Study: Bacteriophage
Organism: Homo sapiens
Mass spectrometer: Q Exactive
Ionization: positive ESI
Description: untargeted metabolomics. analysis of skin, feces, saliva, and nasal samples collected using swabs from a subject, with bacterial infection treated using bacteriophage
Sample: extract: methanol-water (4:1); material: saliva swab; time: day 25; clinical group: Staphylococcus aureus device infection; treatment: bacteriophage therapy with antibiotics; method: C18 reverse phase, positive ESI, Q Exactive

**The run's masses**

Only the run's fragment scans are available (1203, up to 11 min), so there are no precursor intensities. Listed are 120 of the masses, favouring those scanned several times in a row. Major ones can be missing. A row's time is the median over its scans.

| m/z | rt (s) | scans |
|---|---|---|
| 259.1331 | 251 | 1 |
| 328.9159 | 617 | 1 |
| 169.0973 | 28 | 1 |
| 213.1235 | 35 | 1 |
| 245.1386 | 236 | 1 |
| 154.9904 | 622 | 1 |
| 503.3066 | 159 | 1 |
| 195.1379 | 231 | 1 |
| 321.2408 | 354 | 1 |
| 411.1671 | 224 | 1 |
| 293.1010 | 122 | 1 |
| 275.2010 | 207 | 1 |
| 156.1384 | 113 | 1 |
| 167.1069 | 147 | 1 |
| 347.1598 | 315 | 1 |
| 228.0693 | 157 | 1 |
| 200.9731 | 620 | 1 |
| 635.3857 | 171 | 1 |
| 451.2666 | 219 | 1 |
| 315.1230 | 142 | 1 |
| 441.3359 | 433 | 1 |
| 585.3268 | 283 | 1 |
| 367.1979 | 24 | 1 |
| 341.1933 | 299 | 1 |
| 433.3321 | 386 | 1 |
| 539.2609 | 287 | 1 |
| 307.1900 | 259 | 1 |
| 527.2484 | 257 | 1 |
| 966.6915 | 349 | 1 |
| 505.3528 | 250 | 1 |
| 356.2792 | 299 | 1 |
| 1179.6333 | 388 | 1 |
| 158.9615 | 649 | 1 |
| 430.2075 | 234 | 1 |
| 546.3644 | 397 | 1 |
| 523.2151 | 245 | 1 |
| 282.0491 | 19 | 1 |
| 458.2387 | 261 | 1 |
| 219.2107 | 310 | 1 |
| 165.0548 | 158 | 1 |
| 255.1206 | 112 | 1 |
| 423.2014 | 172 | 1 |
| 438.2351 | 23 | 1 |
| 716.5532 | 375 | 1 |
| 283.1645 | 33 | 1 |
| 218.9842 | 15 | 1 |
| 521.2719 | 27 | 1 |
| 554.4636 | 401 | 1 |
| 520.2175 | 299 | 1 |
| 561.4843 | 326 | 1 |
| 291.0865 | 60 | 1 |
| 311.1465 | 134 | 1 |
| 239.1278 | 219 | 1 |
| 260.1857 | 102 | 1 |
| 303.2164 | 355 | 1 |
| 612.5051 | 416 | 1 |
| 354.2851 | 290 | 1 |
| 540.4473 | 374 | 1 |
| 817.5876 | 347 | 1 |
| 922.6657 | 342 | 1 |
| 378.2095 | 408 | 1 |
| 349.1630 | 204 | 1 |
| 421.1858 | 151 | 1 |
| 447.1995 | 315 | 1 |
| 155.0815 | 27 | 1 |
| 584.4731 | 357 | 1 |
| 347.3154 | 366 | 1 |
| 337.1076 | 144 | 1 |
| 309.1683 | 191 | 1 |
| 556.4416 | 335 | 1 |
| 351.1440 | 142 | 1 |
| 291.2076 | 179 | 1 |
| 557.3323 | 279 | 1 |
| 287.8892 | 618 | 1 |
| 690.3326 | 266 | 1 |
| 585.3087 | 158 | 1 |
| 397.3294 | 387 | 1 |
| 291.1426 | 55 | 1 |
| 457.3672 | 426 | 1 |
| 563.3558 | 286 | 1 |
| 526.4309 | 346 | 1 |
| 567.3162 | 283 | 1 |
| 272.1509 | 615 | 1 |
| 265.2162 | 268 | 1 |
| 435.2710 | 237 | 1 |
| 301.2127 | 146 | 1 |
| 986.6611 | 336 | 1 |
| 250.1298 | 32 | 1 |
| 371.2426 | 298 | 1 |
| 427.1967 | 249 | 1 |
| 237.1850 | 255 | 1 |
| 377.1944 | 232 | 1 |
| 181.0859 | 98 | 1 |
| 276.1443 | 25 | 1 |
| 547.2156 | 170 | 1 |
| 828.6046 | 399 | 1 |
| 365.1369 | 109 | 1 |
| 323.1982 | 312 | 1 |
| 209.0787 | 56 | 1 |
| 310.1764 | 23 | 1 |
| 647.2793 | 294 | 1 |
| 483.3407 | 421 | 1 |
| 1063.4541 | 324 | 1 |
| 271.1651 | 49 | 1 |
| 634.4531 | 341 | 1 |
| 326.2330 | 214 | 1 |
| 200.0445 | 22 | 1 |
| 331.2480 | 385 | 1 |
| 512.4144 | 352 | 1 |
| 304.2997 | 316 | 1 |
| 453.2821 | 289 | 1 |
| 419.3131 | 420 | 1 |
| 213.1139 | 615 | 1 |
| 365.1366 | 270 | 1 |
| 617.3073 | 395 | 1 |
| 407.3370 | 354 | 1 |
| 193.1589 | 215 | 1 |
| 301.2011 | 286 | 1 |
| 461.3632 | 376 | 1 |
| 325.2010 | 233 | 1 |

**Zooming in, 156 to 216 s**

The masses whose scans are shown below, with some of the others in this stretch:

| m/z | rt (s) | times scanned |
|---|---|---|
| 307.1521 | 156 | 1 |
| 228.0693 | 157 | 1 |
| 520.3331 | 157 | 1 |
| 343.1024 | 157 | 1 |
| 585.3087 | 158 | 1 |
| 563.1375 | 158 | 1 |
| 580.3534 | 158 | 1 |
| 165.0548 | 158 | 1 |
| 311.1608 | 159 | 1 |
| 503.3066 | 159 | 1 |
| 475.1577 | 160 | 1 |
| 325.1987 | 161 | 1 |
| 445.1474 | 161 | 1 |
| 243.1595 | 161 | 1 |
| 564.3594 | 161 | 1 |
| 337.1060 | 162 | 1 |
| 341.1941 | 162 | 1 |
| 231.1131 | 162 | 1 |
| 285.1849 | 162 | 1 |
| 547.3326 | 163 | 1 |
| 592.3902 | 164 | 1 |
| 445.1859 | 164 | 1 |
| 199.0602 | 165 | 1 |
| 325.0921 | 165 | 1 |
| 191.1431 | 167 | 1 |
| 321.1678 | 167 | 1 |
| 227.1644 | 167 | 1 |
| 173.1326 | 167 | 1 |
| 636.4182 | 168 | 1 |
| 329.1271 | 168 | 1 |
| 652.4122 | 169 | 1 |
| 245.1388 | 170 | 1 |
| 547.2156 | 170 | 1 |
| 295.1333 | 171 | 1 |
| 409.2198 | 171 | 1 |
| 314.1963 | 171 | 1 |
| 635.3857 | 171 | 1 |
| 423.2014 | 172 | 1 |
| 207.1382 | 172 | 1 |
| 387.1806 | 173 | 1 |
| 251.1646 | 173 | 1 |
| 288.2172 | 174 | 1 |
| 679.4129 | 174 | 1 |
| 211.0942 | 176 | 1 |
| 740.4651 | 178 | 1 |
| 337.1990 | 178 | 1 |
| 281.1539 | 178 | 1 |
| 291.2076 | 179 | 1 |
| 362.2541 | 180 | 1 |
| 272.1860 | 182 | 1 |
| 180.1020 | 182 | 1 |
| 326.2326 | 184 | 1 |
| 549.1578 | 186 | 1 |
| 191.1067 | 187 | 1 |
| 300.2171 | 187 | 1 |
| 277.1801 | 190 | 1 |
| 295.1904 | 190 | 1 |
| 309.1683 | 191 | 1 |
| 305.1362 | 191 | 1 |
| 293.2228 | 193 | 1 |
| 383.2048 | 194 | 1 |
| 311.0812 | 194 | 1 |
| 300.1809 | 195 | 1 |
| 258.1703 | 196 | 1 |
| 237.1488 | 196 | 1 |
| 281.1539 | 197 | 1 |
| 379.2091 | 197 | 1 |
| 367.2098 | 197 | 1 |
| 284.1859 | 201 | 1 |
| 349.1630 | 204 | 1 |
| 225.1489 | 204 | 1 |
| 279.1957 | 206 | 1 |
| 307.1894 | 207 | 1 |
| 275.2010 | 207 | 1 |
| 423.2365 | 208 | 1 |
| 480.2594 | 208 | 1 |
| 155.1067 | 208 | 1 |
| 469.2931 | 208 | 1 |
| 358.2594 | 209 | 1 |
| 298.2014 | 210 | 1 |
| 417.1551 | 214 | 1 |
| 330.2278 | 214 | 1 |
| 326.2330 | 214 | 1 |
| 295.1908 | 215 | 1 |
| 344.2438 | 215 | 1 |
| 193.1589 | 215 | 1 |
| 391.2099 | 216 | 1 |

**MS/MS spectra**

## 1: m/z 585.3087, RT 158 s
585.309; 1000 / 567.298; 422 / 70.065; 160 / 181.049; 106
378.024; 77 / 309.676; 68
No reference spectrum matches. Ranked ion formulas (unconfirmed): C34H41N4O5+ 0.11. Losses from the precursor: H2O to 567.298. Fragments with one fitting formula: 70.065 C4H8N+. Possible markers: 70.065 (proline immonium).

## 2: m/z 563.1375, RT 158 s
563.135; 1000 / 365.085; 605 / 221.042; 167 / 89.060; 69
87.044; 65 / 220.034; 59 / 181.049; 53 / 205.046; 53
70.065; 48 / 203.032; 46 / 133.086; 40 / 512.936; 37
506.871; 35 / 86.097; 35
Tentatively COc1cc(C(=O)OCC2OC(Oc3c(OC)cc(C(=O)O)cc3OC)C(O)C(O)C2O)cc(OC)c1O or a related isomer (C24H28O14, [M+Na]+). Likely class: Tannins.
Fragment ions:
87.044: C4H7O2+
89.060: C4H9O2+
133.086: C6H13O3+
181.049: C9H9O4+
203.032: C9H8NaO4+
205.046: C9H10NaO4+
221.042: C9H10NaO5+
365.085: C15H18NaO9+
563.135: precursor

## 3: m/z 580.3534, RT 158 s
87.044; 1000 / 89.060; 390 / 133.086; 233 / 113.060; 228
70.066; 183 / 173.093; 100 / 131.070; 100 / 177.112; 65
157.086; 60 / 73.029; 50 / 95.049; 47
Ion formula probably C24H54NO14+. Likely class: Organooxygen compounds.
Fragment ions:
73.029: C3H5O2+
87.044: C4H7O2+
89.060: C4H9O2+
95.049: C6H7O+
113.060: C6H9O2+
131.070: C6H11O3+
133.086: C6H13O3+
157.086: C8H13O3+
177.112: C8H17O4+
Ranked candidates for C24H50O14 [M+NH4]+:
OCCOCCOCCOCCOCCOCCOCCOCCOCCOCCOCCOCCOO, p=0.20
OCCOCCOCCOCCOCCOCCOOCCOCCOCCOCCOCCOCCO, p=0.04
other, p=0.76

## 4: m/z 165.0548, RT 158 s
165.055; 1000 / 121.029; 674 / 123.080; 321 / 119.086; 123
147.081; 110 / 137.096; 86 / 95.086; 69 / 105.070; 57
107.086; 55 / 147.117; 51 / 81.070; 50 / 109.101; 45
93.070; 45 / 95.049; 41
The ion is C9H9O3+.

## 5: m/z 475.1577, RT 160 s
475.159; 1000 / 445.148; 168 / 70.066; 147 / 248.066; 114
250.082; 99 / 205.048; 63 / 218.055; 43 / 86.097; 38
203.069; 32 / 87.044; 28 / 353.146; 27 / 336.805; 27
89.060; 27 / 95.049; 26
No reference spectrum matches. No formula scored well. Losses from the precursor: CH2O to 445.148. Fragments with one fitting formula: 95.049 C6H7O+, 89.060 C4H9O2+, 87.044 C4H7O2+, 86.097 C5H12N+, 70.066 C4H8N+. Possible markers: 89.060 (polyethylene glycol unit), 86.097 (leucine or isoleucine immonium), 70.066 (proline immonium).

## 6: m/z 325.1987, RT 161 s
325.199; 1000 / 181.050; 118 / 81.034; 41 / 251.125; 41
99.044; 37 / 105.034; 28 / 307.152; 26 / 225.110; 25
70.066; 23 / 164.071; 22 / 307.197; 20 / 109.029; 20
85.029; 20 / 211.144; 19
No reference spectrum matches. No formula scored well. Fragments with one fitting formula: 109.029 C6H5O2+, 99.044 C5H7O2+, 85.029 C4H5O2+, 81.034 C5H5O+, 70.066 C4H8N+. Possible markers: 70.066 (proline immonium).

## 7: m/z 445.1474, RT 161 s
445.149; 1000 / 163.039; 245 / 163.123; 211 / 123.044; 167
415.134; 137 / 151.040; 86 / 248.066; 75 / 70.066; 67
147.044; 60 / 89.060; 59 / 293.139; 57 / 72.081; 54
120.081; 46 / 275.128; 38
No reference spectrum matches. Ranked ion formulas (unconfirmed): C20H25N6O2S2+ 0.11. Fragments with one fitting formula: 163.123 C10H15N2+, 123.044 C7H7O2+, 120.081 C8H10N+, 89.060 C4H9O2+, 72.081 C4H10N+, 70.066 C4H8N+. Possible markers: 120.081 (phenylalanine immonium), 89.060 (polyethylene glycol unit), 70.066 (proline immonium).

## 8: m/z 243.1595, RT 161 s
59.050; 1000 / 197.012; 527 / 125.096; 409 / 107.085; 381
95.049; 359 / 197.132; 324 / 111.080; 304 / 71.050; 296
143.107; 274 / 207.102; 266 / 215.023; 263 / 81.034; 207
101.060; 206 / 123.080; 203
Ion formula probably C13H23O4+.
Fragment ions:
59.050: C3H7O+
71.050: C4H7O+
81.034: C5H5O+
95.049: C6H7O+
101.060: C5H9O2+
107.085: C8H11+
111.080: C7H11O+
123.080: C8H11O+
125.096: C8H13O+
143.107: C8H15O2+

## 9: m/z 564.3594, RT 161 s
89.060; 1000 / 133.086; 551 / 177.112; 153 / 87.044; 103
Neutral formula C24H50O13 ([M+NH4]+); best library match dodecaethylene glycol, SMILES OCCOCCOCCOCCOCCOCCOCCOCCOCCOCCOCCOCCO.
Fragment ions:
87.044: C4H7O2+
89.060: C4H9O2+
133.086: C6H13O3+
177.112: C8H17O4+

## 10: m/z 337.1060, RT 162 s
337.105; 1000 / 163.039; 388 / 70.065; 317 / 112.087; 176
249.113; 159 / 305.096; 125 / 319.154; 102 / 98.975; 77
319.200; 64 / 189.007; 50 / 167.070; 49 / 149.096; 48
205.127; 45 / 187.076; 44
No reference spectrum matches. No formula scored well. Fragments with one fitting formula: 149.096 C10H13O+, 112.087 C5H10N3+, 70.065 C4H8N+. Possible markers: 70.065 (proline immonium).

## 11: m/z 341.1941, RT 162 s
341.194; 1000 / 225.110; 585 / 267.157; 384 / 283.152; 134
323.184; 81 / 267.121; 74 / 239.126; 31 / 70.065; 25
Likely formula C16H30O6 ([M+Na]+, ion C16H30NaO6+).
Fragment ions:
225.110: C10H18NaO4+
239.126: C11H20NaO4+
267.121: C12H20NaO5+ loss of C4H10O
267.157: C13H24NaO4+ loss of C3H6O2
283.152: C13H24NaO5+ loss of C3H6O
323.184: C16H28NaO5+ loss of H2O
341.194: precursor

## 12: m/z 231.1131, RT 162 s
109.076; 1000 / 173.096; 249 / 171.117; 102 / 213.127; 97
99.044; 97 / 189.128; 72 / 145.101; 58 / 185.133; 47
Likely formula C13H14N2O2 ([M+H]+, ion C13H15N2O2+).
Fragment ions:
99.044: C5H7O2+
109.076: C6H9N2+
145.101: C11H13+ loss of C2H2N2O2
173.096: C12H13O+ loss of CH2N2O

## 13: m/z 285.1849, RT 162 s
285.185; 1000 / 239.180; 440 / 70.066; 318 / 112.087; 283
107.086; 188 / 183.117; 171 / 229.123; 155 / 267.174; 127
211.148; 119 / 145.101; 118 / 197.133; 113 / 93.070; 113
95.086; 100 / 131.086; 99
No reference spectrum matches. No formula scored well. Losses from the precursor: H2O to 267.174, CH2O2 to 239.180, C4H8 to 229.123. Fragments with one fitting formula: 145.101 C11H13+, 131.086 C10H11+, 112.087 C5H10N3+, 107.086 C8H11+, 95.086 C7H11+, 93.070 C7H9+, 70.066 C4H8N+. Possible markers: 70.066 (proline immonium).

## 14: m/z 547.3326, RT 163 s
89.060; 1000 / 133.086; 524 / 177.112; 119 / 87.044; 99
Comes out with scan 9, and together they fit one molecule, C24H50O13, as [M+NH4]+ there and [M+H]+ here. [M+H]+ of C24H50O13; best candidate, uncertain: dodecaethylene glycol, OCCOCCOCCOCCOCCOCCOCCOCCOCCOCCOCCOCCO. Likely class: Organooxygen compounds.
Fragment ions:
87.044: C4H7O2+
89.060: C4H9O2+
133.086: C6H13O3+
177.112: C8H17O4+
Ranked candidates for C24H50O13 [M+H]+:
dodecaethylene glycol, OCCOCCOCCOCCOCCOCCOCCOCCOCCOCCOCCOCCO, p=0.61
other, p=0.39

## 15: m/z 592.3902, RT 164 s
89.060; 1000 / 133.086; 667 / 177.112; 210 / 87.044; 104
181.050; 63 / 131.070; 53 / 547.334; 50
Likely formula C26H54O13 ([M+NH4]+, ion C26H58NO13+).
Fragment ions:
87.044: C4H7O2+
89.060: C4H9O2+
131.070: C6H11O3+
133.086: C6H13O3+
177.112: C8H17O4+
181.050: C9H9O4+
547.334: C24H51O13+ loss of C2H7N
Ranked candidates for C26H54O13 [M+NH4]+:
CCOCCOCCOCCOCCOCCOCCOCCOCCOCCOCCOCCOCCO, p=0.43
OCCOCCOCCOCCOCCOCCCCOCCOCCOCCOCCOCCOCCO, p=0.05
other, p=0.52

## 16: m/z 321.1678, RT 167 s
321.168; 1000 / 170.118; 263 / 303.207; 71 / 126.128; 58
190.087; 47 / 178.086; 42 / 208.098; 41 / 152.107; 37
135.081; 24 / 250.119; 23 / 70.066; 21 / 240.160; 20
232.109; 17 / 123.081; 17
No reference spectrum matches. No formula scored well. Fragments with one fitting formula: 170.118 C9H16NO2+, 152.107 C9H14NO+, 135.081 C9H11O+, 126.128 C8H16N+, 123.081 C8H11O+, 70.066 C4H8N+.

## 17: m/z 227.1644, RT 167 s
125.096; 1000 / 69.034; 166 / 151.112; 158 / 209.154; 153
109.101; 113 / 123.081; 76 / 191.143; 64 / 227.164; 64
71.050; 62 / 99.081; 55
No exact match. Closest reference: 10-Hydroxydecanoic acid, O=C(O)CCCCCCCCCO ([M+H-H2O]+ 171.1380), shifted by +56.0262 (+C3H4O). That gives C13H23O3+. The formula is firmer than the structure.
Fragment ions:
69.034: C4H5O+
71.050: C4H7O+
99.081: C6H11O+
109.101: C8H13+
123.081: C8H11O+
125.096: C8H13O+
151.112: C10H15O+ loss of C3H8O2
191.143: C13H19O+ loss of 2 H2O
209.154: C13H21O2+ loss of H2O
227.164: precursor

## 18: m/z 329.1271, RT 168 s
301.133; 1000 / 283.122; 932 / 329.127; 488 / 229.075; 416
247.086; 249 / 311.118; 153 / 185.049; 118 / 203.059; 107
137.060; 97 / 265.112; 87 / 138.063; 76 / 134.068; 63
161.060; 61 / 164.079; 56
Likely metal adduct ion.

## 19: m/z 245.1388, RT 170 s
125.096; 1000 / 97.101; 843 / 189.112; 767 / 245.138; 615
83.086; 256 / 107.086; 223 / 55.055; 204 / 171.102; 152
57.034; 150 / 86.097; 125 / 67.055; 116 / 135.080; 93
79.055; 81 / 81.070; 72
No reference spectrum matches. No formula scored well. Losses from the precursor: C6H10O5 to 83.086. Fragments with one fitting formula: 171.102 C9H15O3+, 125.096 C8H13O+, 107.086 C8H11+, 97.101 C7H13+, 86.097 C5H12N+, 83.086 C6H11+, 81.070 C6H9+, 79.055 C6H7+, 67.055 C5H7+, 57.034 C3H5O+, 55.055 C4H7+.

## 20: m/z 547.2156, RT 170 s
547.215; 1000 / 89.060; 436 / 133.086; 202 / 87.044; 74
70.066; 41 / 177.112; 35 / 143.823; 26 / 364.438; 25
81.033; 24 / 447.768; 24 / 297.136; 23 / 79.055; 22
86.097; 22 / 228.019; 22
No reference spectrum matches. No formula scored well. Fragments with one fitting formula: 133.086 C6H13O3+, 89.060 C4H9O2+, 87.044 C4H7O2+, 86.097 C5H12N+, 81.033 C5H5O+, 79.055 C6H7+, 70.066 C4H8N+. Possible markers: 133.086 (polyethylene glycol unit), 89.060 (polyethylene glycol unit).

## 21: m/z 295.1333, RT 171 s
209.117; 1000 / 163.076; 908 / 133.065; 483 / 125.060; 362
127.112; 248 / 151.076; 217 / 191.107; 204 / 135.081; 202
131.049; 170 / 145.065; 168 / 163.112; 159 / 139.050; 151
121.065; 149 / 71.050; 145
Ion formula probably C19H19O3+.
Fragment ions:
71.050: C4H7O+
121.065: C8H9O+
125.060: C7H9O2+
131.049: C9H7O+
133.065: C9H9O+
135.081: C9H11O+
145.065: C10H9O+
151.076: C9H11O2+
163.076: C10H11O2+
163.112: C11H15O+
191.107: C12H15O2+

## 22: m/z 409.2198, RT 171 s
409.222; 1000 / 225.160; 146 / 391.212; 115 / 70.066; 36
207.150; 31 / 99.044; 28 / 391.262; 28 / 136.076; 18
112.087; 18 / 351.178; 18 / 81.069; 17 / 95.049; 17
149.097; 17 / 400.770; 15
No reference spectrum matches. No formula scored well. Fragments with one fitting formula: 149.097 C10H13O+, 136.076 C8H10NO+, 112.087 C5H10N3+, 99.044 C5H7O2+, 95.049 C6H7O+, 81.069 C6H9+, 70.066 C4H8N+. Possible markers: 70.066 (proline immonium).

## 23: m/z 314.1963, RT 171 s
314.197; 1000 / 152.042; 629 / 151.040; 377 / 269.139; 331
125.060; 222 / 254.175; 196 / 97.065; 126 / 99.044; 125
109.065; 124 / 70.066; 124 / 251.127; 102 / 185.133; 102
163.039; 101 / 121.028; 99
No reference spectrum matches. No formula scored well. Losses from the precursor: C2H7N to 269.139, C2H4O2 to 254.175. Fragments with one fitting formula: 125.060 C7H9O2+, 109.065 C7H9O+, 99.044 C5H7O2+, 97.065 C6H9O+, 70.066 C4H8N+. Possible markers: 70.066 (proline immonium).

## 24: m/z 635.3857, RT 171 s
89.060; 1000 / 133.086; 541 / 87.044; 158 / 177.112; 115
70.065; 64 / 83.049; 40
[M+H]+ of C28H58O15, probably HO-PEG14-OH, OCCOCCOCCOCCOCCOCCOCCOCCOCCOCCOCCOCCOCCOCCO.
Fragment ions:
83.049: C5H7O+
87.044: C4H7O2+
89.060: C4H9O2+
133.086: C6H13O3+
177.112: C8H17O4+
Ranked candidates for C28H58O15 [M+H]+:
HO-PEG14-OH, OCCOCCOCCOCCOCCOCCOCCOCCOCCOCCOCCOCCOCCOCCO, p=0.82
other, p=0.18

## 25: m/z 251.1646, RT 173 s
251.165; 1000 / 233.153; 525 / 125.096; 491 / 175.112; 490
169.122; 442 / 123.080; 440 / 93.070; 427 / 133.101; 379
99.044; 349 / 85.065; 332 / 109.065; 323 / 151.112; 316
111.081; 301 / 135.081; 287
Likely formula C15H22O3 ([M+H]+, ion C15H23O3+).
Fragment ions:
85.065: C5H9O+
93.070: C7H9+
99.044: C5H7O2+
109.065: C7H9O+
111.081: C7H11O+
123.080: C8H11O+
125.096: C8H13O+
133.101: C10H13+
135.081: C9H11O+
151.112: C10H15O+
169.122: C10H17O2+ loss of C5H6O
175.112: C12H15O+ loss of C3H8O2
251.165: precursor

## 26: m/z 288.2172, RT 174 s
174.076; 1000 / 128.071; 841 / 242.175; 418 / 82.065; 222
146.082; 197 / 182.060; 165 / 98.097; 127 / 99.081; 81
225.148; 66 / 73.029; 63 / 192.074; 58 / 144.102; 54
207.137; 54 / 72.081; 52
The ion is C15H30NO4+.
Fragment ions:
72.081: C4H10N+
73.029: C3H5O2+
82.065: C5H8N+
98.097: C6H12N+
99.081: C6H11O+
128.071: C6H10NO2+
144.102: C7H14NO2+
146.082: C6H12NO3+
174.076: C7H12NO4+
207.137: C13H19O2+
225.148: C13H21O3+
242.175: C13H24NO3+ loss of C2H6O

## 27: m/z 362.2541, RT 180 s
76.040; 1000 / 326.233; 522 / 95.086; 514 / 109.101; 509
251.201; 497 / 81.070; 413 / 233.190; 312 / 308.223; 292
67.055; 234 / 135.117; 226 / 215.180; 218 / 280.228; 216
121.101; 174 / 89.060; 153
Likely formula C18H35NO6 ([M+H]+, ion C18H36NO6+). Likely class: Carboxylic acids and derivatives.
Fragment ions:
67.055: C5H7+
76.040: C2H6NO2+
81.070: C6H9+
89.060: C4H9O2+
95.086: C7H11+
109.101: C8H13+
121.101: C9H13+
135.117: C10H15+
215.180: C16H23+
233.190: C16H25O+
251.201: C16H27O2+
280.228: C17H30NO2+
308.223: C18H30NO3+ loss of 3 H2O
326.233: C18H32NO4+ loss of 2 H2O
Ranked candidates for C18H35NO6 [M+H]+:
O=C(O)CNC(=O)CCCCCCCC(O)C(O)CCCCCCO (in silico), p=0.16
other, p=0.84

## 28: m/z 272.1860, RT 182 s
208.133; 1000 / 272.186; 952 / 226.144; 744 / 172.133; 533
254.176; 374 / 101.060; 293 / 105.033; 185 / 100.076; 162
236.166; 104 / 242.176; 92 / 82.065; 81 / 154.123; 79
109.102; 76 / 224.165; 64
Likely formula C14H25NO4 ([M+H]+, ion C14H26NO4+).
Fragment ions:
82.065: C5H8N+
100.076: C5H10NO+
101.060: C5H9O2+
105.033: C7H5O+
109.102: C8H13+
154.123: C9H16NO+
172.133: C9H18NO2+
208.133: C12H18NO2+
224.165: C13H22NO2+ loss of CH4O2
226.144: C12H20NO3+ loss of C2H6O
236.166: C14H22NO2+ loss of 2 H2O
242.176: C13H24NO3+ loss of CH2O
254.176: C14H24NO3+ loss of H2O
272.186: precursor

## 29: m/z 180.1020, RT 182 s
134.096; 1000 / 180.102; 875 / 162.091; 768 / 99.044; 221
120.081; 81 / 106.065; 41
Likely formula C10H13NO2 ([M+H]+, ion C10H14NO2+).
Fragment ions:
99.044: C5H7O2+ loss of C5H7N
106.065: C7H8N+ loss of C3H6O2
120.081: C8H10N+ loss of C2H4O2
134.096: C9H12N+ loss of CH2O2
162.091: C10H12NO+ loss of H2O
180.102: precursor

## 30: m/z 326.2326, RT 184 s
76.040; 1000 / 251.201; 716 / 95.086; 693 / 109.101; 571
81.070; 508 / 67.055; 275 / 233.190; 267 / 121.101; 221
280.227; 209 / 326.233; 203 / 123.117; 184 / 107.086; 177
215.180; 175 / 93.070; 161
Appears at about the same time as scan 27, and together they fit one molecule, C18H35NO6, as [M+H]+ there and [M+H-2H2O]+ here. From this scan alone: A weak lead: FA 16:2;O amide of glycine, C18H31NO4, [M+H]+.
Fragment ions:
67.055: C5H7+
76.040: C2H6NO2+
81.070: C6H9+
93.070: C7H9+
95.086: C7H11+
107.086: C8H11+
109.101: C8H13+
121.101: C9H13+
123.117: C9H15+
215.180: C16H23+
233.190: C16H25O+ loss of C2H7NO3
251.201: C16H27O2+ loss of C2H5NO2
280.227: C17H30NO2+ loss of CH2O2
326.233: precursor

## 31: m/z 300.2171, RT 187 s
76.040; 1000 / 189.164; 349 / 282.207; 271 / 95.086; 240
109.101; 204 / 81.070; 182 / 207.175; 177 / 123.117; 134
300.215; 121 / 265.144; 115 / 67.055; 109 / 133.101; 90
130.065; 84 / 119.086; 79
A weak lead: FA 14:1;O amide of glycine, C16H29NO4, [M+H]+.
Fragment ions:
67.055: C5H7+
76.040: C2H6NO2+
81.070: C6H9+
95.086: C7H11+
109.101: C8H13+
119.086: C9H11+
123.117: C9H15+
130.065: C9H8N+
133.101: C10H13+
189.164: C14H21+
207.175: C14H23O+ loss of C2H7NO3
282.207: C16H28NO3+ loss of H2O
300.215: precursor

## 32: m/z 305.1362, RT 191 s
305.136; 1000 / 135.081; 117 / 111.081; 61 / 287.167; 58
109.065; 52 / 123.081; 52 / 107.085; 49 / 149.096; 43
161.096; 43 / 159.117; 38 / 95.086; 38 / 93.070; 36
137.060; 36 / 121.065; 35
Likely formula C15H22O5 ([M+Na]+, ion C15H22NaO5+).
Fragment ions:
93.070: C7H9+
95.086: C7H11+
107.085: C8H11+
109.065: C7H9O+
111.081: C7H11O+
121.065: C8H9O+
123.081: C8H11O+
135.081: C9H11O+
137.060: C8H9O2+
149.096: C10H13O+
159.117: C12H15+
161.096: C11H13O+
305.136: precursor
Ranked candidates for C15H22O5 [M+Na]+:
artemisinin, CC1CCC2C(C)C(=O)OC3OC4(C)CCC1C32OO4, p=0.08
Scirpentriol, CC1=CC2OC3C(O)C(O)C(C)(C2(CO)CC1)C31CO1, p=0.03
CC(C=CC1(O)C2(C)COC1(C)CC(O)C2)=CC(=O)O, p=0.03
other, p=0.86

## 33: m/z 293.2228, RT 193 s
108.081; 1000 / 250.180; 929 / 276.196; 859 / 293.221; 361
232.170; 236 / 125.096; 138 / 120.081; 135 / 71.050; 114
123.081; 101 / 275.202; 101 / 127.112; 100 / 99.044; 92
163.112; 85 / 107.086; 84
Formula only (level 4): ion C17H29N2O2+; adduct uncertain.
Fragment ions:
71.050: C4H7O+
99.044: C5H7O2+
107.086: C8H11+
108.081: C7H10N+
120.081: C8H10N+
123.081: C8H11O+
125.096: C8H13O+
127.112: C8H15O+
163.112: C11H15O+
232.170: C15H22NO+ loss of C2H7NO
250.180: C15H24NO2+ loss of C2H5N
276.196: C17H26NO2+ loss of NH3
293.221: precursor

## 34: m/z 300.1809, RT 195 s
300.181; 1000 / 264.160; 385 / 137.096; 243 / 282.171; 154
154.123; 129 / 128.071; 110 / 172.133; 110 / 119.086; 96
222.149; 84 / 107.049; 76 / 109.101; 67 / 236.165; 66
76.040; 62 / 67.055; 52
Appears at about the same time as scan 32, and the two masses fit one molecule, C15H22O5, as [M+Na]+ there and [M+NH4]+ here. That would make the ion C15H26NO5+.
Fragment ions:
67.055: C5H7+
76.040: C2H6NO2+
107.049: C7H7O+
109.101: C8H13+
119.086: C9H11+
128.071: C6H10NO2+
137.096: C9H13O+
154.123: C9H16NO+
172.133: C9H18NO2+
222.149: C13H20NO2+ loss of C2H6O3
236.165: C14H22NO2+ loss of CH2O2 + H2O
264.160: C15H22NO3+ loss of 2 H2O
282.171: C15H24NO4+ loss of H2O
300.181: precursor

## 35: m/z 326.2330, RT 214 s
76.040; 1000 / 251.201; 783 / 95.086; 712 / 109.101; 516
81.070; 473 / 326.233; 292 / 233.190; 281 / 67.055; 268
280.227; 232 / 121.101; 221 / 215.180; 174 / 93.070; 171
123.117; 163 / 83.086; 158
The ion is C18H32NO4+. Likely class: Carboxylic acids and derivatives.
Fragment ions:
67.055: C5H7+
76.040: C2H6NO2+
81.070: C6H9+
83.086: C6H11+
93.070: C7H9+
95.086: C7H11+
109.101: C8H13+
121.101: C9H13+
123.117: C9H15+
215.180: C16H23+
233.190: C16H25O+ loss of C2H7NO3
251.201: C16H27O2+ loss of C2H5NO2
280.227: C17H30NO2+ loss of CH2O2
326.233: precursor

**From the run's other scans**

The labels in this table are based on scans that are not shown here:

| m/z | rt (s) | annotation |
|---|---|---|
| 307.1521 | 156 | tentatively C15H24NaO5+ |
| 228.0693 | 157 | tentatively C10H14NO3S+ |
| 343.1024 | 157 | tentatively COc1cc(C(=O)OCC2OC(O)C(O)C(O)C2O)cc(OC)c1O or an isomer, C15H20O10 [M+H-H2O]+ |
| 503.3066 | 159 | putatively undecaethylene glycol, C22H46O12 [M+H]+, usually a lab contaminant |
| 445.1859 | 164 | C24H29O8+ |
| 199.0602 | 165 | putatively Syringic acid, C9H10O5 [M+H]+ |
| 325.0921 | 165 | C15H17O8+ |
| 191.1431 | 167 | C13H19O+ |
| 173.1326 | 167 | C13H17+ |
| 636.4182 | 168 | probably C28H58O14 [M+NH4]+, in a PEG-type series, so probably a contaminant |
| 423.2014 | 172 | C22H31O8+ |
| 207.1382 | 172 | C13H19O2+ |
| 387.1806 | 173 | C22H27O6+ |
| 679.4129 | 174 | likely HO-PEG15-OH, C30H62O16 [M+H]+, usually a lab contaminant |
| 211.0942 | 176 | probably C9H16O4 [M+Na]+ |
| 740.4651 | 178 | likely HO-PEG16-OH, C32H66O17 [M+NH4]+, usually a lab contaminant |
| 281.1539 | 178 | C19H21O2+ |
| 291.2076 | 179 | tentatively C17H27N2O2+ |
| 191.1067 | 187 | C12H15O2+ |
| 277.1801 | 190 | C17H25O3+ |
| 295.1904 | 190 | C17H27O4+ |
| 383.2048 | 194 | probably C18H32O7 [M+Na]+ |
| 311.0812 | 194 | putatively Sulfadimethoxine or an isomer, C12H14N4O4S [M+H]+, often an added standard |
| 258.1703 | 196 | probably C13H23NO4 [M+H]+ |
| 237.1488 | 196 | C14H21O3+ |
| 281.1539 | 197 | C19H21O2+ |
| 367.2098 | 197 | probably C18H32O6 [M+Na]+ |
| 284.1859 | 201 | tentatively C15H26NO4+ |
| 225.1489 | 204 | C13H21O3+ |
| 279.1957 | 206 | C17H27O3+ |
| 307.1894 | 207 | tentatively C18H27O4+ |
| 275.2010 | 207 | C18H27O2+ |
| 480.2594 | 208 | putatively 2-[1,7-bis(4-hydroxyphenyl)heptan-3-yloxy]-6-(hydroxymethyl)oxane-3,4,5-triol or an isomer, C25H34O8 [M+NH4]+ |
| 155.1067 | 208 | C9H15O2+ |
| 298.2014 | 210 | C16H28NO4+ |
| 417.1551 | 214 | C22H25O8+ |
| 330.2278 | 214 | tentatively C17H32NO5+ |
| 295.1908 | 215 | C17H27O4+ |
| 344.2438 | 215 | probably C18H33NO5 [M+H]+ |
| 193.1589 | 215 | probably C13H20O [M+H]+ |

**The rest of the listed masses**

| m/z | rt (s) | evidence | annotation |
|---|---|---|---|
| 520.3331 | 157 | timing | probably [M+NH4]+ of the molecule that gives 503.3066 (putatively undecaethylene glycol), usually a lab contaminant |
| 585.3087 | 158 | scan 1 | unassigned |
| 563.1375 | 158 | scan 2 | tentatively COc1cc(C(=O)OCC2OC(Oc3c(OC)cc(C(=O)O)cc3OC)C(O)C(O)C2O)cc(OC)c1O or an isomer, C24H28O14 [M+Na]+ |
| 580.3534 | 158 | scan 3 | tentatively C24H54NO14+, in a PEG-type series, so probably a contaminant |
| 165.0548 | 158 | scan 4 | probably C9H9O3+ |
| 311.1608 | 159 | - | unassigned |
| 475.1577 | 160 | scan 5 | unassigned |
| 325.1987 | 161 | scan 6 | unassigned |
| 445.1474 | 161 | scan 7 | unassigned |
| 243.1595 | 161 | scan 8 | tentatively C13H23O4+ |
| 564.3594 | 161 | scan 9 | putatively dodecaethylene glycol, C24H50O13 [M+NH4]+, usually a lab contaminant |
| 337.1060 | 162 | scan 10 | unassigned |
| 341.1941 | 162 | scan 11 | probably C16H30O6 [M+Na]+ |
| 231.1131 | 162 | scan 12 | probably C13H14N2O2 [M+H]+ |
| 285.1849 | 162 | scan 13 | unassigned |
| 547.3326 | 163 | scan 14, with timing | probably [M+H]+ of the molecule that gives 564.3594 (putatively dodecaethylene glycol), usually a lab contaminant |
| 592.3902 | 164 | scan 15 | probably C26H54O13 [M+NH4]+, in a PEG-type series, so probably a contaminant |
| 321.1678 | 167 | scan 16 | unassigned |
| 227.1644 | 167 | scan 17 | C13H23O3+ |
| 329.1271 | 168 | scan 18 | probably a metal adduct ion |
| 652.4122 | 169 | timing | probably [M+NH4]+ of the molecule that gives 635.3857 (likely HO-PEG14-OH), usually a lab contaminant |
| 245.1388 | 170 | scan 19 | unassigned |
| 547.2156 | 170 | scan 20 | unassigned |
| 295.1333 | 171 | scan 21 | tentatively C19H19O3+ |
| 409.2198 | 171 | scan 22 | unassigned |
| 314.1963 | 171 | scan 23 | unassigned |
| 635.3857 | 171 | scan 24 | likely HO-PEG14-OH, C28H58O15 [M+H]+, usually a lab contaminant |
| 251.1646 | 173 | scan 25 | probably C15H22O3 [M+H]+ |
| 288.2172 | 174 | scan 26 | C15H30NO4+ |
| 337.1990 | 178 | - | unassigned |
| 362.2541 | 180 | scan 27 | probably C18H35NO6 [M+H]+ |
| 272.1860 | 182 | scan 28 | probably C14H25NO4 [M+H]+ |
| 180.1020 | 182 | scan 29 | probably C10H13NO2 [M+H]+ |
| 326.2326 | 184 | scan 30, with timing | tentatively FA 16:2;O amide of glycine, C18H31NO4 [M+H]+, though it may just be [M+H-2H2O]+ of the molecule that gives 362.2541 (C18H35NO6) |
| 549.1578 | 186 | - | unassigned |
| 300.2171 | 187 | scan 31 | tentatively FA 14:1;O amide of glycine, C16H29NO4 [M+H]+ |
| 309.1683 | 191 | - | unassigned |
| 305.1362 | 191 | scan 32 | probably C15H22O5 [M+Na]+ |
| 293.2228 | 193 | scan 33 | C17H29N2O2+ |
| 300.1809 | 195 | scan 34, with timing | probably [M+NH4]+ of the molecule that gives 305.1362 (C15H22O5) |
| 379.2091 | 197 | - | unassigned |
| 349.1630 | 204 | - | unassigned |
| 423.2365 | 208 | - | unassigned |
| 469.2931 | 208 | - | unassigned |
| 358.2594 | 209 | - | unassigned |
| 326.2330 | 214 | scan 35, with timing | probably [M+H-H2O]+ of the molecule that gives 344.2438 (C18H33NO5) |
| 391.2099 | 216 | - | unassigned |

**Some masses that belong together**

- At 159 s, 2 masses probably come from one molecule, putatively undecaethylene glycol (C22H46O12), usually a lab contaminant: 503.3066 [M+H]+ and 520.3331 [M+NH4]+.
- At 161 s, 2 masses probably come from one molecule, putatively dodecaethylene glycol (C24H50O13), usually a lab contaminant: 564.3594 [M+NH4]+ and 547.3326 [M+H]+.
- At 171 s, 2 masses probably come from one molecule, likely HO-PEG14-OH (C28H58O15), usually a lab contaminant: 635.3857 [M+H]+ and 652.4122 [M+NH4]+.
- At 191 s, 2 masses probably come from one molecule, C15H22O5: 305.1362 [M+Na]+ and 300.1809 [M+NH4]+.
- At 215 s, 2 masses probably come from one molecule, C18H33NO5: 344.2438 [M+H]+ and 326.2330 [M+H-H2O]+.